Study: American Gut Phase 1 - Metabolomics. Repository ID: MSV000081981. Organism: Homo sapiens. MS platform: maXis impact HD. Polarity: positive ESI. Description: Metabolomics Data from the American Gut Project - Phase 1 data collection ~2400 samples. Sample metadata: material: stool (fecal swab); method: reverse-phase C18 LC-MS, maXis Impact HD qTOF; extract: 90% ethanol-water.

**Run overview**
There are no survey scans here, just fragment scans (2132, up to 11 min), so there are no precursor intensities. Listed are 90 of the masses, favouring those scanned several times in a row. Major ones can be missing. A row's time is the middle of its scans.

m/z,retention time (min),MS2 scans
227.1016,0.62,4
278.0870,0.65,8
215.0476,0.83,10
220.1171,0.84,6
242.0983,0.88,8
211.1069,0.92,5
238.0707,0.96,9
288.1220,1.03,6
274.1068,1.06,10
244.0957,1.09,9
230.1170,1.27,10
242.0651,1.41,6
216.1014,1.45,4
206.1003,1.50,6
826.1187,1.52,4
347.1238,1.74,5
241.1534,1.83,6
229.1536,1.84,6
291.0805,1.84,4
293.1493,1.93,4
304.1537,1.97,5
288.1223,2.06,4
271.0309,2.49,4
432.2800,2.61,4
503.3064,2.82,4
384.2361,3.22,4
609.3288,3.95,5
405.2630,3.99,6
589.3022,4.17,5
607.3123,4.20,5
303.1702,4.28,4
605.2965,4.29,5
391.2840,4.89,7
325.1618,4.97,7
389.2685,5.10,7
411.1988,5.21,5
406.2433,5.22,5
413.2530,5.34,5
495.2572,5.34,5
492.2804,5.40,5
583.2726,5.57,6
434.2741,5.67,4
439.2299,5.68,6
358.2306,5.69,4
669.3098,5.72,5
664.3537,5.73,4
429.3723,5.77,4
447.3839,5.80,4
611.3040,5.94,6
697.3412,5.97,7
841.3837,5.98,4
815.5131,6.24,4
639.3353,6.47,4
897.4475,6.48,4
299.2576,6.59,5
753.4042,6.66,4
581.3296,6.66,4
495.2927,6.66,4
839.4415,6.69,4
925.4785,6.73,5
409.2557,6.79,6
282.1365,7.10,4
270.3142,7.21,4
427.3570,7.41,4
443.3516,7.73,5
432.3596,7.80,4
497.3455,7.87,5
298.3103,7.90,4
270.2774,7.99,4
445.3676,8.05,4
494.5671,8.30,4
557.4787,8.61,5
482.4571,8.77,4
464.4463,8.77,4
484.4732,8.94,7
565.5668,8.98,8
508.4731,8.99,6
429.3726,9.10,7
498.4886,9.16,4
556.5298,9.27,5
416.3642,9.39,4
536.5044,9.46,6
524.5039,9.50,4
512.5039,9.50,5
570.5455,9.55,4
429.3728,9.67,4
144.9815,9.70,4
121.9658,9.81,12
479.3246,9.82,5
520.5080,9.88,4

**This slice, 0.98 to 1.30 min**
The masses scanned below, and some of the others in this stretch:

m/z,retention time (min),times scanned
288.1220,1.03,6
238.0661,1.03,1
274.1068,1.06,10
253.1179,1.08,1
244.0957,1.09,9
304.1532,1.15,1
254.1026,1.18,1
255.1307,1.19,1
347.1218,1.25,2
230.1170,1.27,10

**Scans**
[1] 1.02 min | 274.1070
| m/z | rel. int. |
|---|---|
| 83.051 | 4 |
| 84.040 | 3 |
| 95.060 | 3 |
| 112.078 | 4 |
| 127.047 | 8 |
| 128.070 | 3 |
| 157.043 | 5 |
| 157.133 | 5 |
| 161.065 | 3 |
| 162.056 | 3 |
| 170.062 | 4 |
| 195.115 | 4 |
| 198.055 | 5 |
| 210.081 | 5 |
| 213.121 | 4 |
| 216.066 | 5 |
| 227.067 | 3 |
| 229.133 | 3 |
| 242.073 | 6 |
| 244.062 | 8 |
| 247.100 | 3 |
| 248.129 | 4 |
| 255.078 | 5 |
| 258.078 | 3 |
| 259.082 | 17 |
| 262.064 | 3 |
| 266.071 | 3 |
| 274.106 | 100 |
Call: Best ion formula, uncertain: C15H16NO4+.

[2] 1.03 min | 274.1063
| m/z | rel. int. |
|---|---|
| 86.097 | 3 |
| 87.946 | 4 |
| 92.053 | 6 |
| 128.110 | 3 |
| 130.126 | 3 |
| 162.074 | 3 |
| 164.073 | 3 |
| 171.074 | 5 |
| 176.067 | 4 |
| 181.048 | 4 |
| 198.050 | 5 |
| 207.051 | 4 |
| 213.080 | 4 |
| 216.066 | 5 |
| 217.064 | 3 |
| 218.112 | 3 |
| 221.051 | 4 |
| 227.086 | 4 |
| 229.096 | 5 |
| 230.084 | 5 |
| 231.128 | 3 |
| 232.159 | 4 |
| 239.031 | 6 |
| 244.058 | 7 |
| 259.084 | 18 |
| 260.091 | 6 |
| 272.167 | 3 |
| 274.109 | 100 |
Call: Low-mass fragments fit 86.097 C5H12N+. Often a marker: 86.097 (leucine or isoleucine immonium); isomers are possible.

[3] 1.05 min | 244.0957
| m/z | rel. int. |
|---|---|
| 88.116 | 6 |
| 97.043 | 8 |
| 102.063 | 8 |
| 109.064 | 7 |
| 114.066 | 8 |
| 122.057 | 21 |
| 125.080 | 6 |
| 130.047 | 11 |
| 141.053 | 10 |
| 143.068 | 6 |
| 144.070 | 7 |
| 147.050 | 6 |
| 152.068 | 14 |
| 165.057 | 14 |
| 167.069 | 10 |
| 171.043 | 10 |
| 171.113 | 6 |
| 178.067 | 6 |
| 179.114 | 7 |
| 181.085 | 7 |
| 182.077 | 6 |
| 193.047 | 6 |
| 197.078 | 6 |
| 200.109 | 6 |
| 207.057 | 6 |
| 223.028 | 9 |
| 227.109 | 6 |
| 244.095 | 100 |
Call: Best ion formula, uncertain: C14H14NO3+. A better scan would help confirm this.

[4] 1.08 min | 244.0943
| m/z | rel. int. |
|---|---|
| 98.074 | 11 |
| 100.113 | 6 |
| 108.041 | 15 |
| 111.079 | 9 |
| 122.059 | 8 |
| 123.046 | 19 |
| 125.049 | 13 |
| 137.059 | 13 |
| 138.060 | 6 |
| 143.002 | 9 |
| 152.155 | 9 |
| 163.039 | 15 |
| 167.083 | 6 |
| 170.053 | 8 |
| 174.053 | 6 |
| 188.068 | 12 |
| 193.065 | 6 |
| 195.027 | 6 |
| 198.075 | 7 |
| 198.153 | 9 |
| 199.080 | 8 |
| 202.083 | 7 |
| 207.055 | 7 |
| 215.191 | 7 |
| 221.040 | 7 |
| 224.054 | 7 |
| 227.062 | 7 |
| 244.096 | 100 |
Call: Precursor loses C2H2O to 202.083. Low-mass fragments fit 100.113 C6H14N+.

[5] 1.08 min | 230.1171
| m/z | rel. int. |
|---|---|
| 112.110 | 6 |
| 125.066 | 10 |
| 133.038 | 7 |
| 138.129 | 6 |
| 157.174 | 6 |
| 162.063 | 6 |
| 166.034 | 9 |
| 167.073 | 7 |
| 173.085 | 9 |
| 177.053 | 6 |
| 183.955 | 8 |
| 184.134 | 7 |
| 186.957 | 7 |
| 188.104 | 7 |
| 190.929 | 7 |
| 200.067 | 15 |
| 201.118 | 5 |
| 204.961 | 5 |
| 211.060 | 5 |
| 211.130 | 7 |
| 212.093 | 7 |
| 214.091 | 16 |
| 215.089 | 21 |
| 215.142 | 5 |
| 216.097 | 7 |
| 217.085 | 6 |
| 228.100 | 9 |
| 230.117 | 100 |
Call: Best ion formula, uncertain: C14H16NO2+.

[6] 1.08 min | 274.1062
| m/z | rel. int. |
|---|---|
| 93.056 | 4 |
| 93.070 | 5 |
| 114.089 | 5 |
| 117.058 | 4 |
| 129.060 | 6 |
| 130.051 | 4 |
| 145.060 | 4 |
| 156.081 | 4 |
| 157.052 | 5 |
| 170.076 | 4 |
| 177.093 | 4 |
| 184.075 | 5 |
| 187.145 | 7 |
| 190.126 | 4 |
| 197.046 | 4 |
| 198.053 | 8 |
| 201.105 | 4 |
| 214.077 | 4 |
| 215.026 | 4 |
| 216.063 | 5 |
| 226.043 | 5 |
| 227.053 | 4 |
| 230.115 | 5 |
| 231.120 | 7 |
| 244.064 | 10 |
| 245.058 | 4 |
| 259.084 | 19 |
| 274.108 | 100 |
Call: Best ion formula, uncertain: C15H16NO4+. A better scan would help confirm this.

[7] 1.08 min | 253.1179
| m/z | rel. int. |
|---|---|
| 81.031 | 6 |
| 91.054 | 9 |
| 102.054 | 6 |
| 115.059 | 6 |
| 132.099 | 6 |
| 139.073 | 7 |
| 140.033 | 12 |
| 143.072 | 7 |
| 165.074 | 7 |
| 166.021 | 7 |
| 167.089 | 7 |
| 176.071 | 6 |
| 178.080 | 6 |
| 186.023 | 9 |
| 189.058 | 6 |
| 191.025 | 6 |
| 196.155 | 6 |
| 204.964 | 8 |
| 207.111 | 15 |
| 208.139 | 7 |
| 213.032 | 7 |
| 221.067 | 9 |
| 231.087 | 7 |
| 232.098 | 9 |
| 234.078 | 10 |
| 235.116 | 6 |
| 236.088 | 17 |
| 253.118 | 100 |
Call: Best ion formula, uncertain: C12H17N2O4+.

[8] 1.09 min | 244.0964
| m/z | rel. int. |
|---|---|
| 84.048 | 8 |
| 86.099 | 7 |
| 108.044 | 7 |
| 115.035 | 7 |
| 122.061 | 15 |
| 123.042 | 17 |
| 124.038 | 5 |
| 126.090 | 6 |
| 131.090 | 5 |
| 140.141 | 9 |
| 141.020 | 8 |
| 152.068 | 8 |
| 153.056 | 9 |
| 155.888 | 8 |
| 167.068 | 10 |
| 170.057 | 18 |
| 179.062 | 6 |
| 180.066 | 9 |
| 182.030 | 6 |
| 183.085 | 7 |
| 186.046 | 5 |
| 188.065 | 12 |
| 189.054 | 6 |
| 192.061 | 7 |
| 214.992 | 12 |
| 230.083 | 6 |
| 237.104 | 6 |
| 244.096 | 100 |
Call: Best ion formula, uncertain: C14H14NO3+. A better scan would help confirm this.

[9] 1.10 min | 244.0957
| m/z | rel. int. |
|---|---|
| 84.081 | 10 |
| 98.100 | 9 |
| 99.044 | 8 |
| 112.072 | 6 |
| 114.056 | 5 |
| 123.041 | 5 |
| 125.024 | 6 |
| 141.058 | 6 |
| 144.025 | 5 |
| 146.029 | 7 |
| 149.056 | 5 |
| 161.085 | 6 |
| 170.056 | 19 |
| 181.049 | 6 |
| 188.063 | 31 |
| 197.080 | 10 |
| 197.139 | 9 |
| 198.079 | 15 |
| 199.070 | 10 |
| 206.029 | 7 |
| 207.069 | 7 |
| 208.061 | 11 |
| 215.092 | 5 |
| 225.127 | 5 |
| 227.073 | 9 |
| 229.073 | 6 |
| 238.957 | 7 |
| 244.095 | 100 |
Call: Low-mass fragments fit 99.044 C5H7O2+.

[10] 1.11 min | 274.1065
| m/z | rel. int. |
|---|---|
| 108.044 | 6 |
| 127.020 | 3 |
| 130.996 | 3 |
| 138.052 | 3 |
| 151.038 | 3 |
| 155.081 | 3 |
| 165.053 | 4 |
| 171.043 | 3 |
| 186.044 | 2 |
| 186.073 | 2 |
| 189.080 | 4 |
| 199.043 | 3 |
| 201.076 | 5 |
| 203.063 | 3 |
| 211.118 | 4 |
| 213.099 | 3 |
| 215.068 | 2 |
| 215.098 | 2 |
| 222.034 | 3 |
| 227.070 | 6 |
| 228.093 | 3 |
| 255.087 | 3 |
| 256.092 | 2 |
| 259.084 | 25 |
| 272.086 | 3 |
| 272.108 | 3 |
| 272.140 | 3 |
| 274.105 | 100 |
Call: Best ion formula, uncertain: C15H16NO4+.

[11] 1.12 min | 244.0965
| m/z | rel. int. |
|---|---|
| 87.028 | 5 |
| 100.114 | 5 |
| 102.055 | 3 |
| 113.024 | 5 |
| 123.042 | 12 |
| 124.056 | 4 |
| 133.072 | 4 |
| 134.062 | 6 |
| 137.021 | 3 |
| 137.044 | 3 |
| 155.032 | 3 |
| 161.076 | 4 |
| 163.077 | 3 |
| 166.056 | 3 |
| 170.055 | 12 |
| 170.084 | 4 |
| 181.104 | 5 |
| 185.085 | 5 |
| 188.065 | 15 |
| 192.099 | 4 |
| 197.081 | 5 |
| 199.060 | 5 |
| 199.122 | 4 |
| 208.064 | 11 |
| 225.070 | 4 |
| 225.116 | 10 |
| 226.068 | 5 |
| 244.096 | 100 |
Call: Best ion formula, uncertain: C14H14NO3+. A better scan would help confirm this.

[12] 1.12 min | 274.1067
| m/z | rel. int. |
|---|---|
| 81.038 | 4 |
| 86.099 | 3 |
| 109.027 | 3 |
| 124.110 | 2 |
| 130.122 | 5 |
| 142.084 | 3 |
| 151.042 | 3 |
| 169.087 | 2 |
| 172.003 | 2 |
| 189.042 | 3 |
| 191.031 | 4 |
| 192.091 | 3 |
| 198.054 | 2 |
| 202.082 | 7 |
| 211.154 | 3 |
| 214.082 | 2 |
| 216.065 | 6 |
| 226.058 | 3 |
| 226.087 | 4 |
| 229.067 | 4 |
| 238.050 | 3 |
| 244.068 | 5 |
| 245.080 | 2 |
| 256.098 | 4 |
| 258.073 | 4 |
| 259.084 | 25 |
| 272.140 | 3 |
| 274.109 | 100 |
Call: Candidate ion formulas, none certain: C15H16NO4+, score 0.64. If right, neutral C15H15NO4, [M+H]+. Assuming C15H16NO4+: fragment formulas: 245.080 C14H13O4+, 216.065 C12H10NO3+, 198.054 C12H8NO2+.

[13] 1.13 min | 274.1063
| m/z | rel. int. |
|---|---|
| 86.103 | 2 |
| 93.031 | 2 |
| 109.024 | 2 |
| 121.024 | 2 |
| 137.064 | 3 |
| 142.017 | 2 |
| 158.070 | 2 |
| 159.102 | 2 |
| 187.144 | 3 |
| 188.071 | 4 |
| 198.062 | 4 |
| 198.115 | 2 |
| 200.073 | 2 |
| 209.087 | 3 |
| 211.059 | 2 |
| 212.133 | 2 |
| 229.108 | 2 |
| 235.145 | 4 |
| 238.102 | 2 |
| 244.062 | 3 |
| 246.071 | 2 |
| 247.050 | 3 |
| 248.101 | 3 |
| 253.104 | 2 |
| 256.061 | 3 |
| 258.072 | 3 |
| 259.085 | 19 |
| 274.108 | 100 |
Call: Best ion formula, uncertain: C15H16NO4+. A better scan would help confirm this.

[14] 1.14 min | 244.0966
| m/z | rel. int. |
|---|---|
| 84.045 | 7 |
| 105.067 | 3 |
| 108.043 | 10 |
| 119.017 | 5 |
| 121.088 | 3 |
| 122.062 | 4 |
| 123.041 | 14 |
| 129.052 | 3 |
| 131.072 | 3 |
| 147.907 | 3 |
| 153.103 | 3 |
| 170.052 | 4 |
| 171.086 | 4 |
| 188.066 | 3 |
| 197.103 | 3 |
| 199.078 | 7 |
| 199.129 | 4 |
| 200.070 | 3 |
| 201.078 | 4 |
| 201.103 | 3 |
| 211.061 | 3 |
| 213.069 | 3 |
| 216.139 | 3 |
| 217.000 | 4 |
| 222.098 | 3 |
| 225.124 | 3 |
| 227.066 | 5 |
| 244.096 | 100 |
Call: Best ion formula, uncertain: C14H14NO3+. A better scan would help confirm this.

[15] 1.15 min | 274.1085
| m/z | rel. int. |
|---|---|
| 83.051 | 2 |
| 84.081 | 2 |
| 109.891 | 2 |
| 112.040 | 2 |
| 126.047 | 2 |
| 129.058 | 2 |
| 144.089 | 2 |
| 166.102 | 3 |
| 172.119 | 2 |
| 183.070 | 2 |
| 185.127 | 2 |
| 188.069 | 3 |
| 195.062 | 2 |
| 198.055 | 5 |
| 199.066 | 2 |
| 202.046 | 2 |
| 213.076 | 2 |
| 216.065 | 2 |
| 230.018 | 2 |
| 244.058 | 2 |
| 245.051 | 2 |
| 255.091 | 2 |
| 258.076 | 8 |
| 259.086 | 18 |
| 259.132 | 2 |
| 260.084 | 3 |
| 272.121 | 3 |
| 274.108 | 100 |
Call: Low-mass fragments fit 112.040 C5H6NO2+, 84.081 C5H10N+.

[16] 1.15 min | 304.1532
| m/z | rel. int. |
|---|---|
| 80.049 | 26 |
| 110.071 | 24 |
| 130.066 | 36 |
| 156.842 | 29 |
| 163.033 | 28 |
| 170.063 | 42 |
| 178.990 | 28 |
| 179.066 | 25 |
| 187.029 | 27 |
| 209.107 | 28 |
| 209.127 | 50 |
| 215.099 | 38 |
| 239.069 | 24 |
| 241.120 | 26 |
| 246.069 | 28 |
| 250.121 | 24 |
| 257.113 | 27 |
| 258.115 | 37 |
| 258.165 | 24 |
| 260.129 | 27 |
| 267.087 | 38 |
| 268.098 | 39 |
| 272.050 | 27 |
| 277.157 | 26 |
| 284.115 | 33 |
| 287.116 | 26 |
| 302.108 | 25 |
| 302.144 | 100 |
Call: Precursor loses 3 H2O to 250.121. Low-mass fragments fit 110.071 C5H8N3+, 80.049 C5H6N+. Often a marker: 110.071 (histidine immonium); isomers are possible.

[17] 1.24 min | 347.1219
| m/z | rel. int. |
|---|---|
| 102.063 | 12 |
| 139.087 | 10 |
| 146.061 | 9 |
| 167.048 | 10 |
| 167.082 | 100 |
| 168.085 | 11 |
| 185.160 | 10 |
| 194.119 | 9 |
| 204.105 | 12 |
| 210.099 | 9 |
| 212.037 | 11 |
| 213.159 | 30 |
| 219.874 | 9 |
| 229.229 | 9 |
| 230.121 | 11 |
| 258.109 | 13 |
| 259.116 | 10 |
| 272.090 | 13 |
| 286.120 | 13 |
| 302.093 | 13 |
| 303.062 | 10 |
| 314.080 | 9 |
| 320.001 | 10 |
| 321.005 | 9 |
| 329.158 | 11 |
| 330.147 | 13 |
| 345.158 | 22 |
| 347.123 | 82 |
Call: Precursor loses C2H5NO2 to 272.090. Low-mass fragments fit 167.082 C8H11N2O2+.

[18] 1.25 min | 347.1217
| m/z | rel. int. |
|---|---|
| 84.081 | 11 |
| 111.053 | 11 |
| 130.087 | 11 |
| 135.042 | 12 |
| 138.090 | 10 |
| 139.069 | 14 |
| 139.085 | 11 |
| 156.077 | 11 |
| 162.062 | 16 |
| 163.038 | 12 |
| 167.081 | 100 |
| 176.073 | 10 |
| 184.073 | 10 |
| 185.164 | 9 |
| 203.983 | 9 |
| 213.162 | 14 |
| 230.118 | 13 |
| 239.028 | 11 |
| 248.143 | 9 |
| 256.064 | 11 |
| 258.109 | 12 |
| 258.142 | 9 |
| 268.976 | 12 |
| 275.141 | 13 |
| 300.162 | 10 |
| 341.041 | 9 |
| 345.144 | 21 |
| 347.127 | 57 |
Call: Low-mass fragments fit 167.081 C8H11N2O2+, 156.077 C6H10N3O2+.

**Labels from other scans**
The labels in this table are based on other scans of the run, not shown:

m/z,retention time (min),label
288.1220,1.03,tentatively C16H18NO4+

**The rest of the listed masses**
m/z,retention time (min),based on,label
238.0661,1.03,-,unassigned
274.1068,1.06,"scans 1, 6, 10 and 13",tentatively C15H16NO4+
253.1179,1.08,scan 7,tentatively C12H17N2O4+
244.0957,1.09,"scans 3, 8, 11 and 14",tentatively C14H14NO3+
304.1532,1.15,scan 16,unassigned
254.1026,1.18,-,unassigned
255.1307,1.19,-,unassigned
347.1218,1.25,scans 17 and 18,unassigned
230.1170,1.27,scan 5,tentatively C14H16NO2+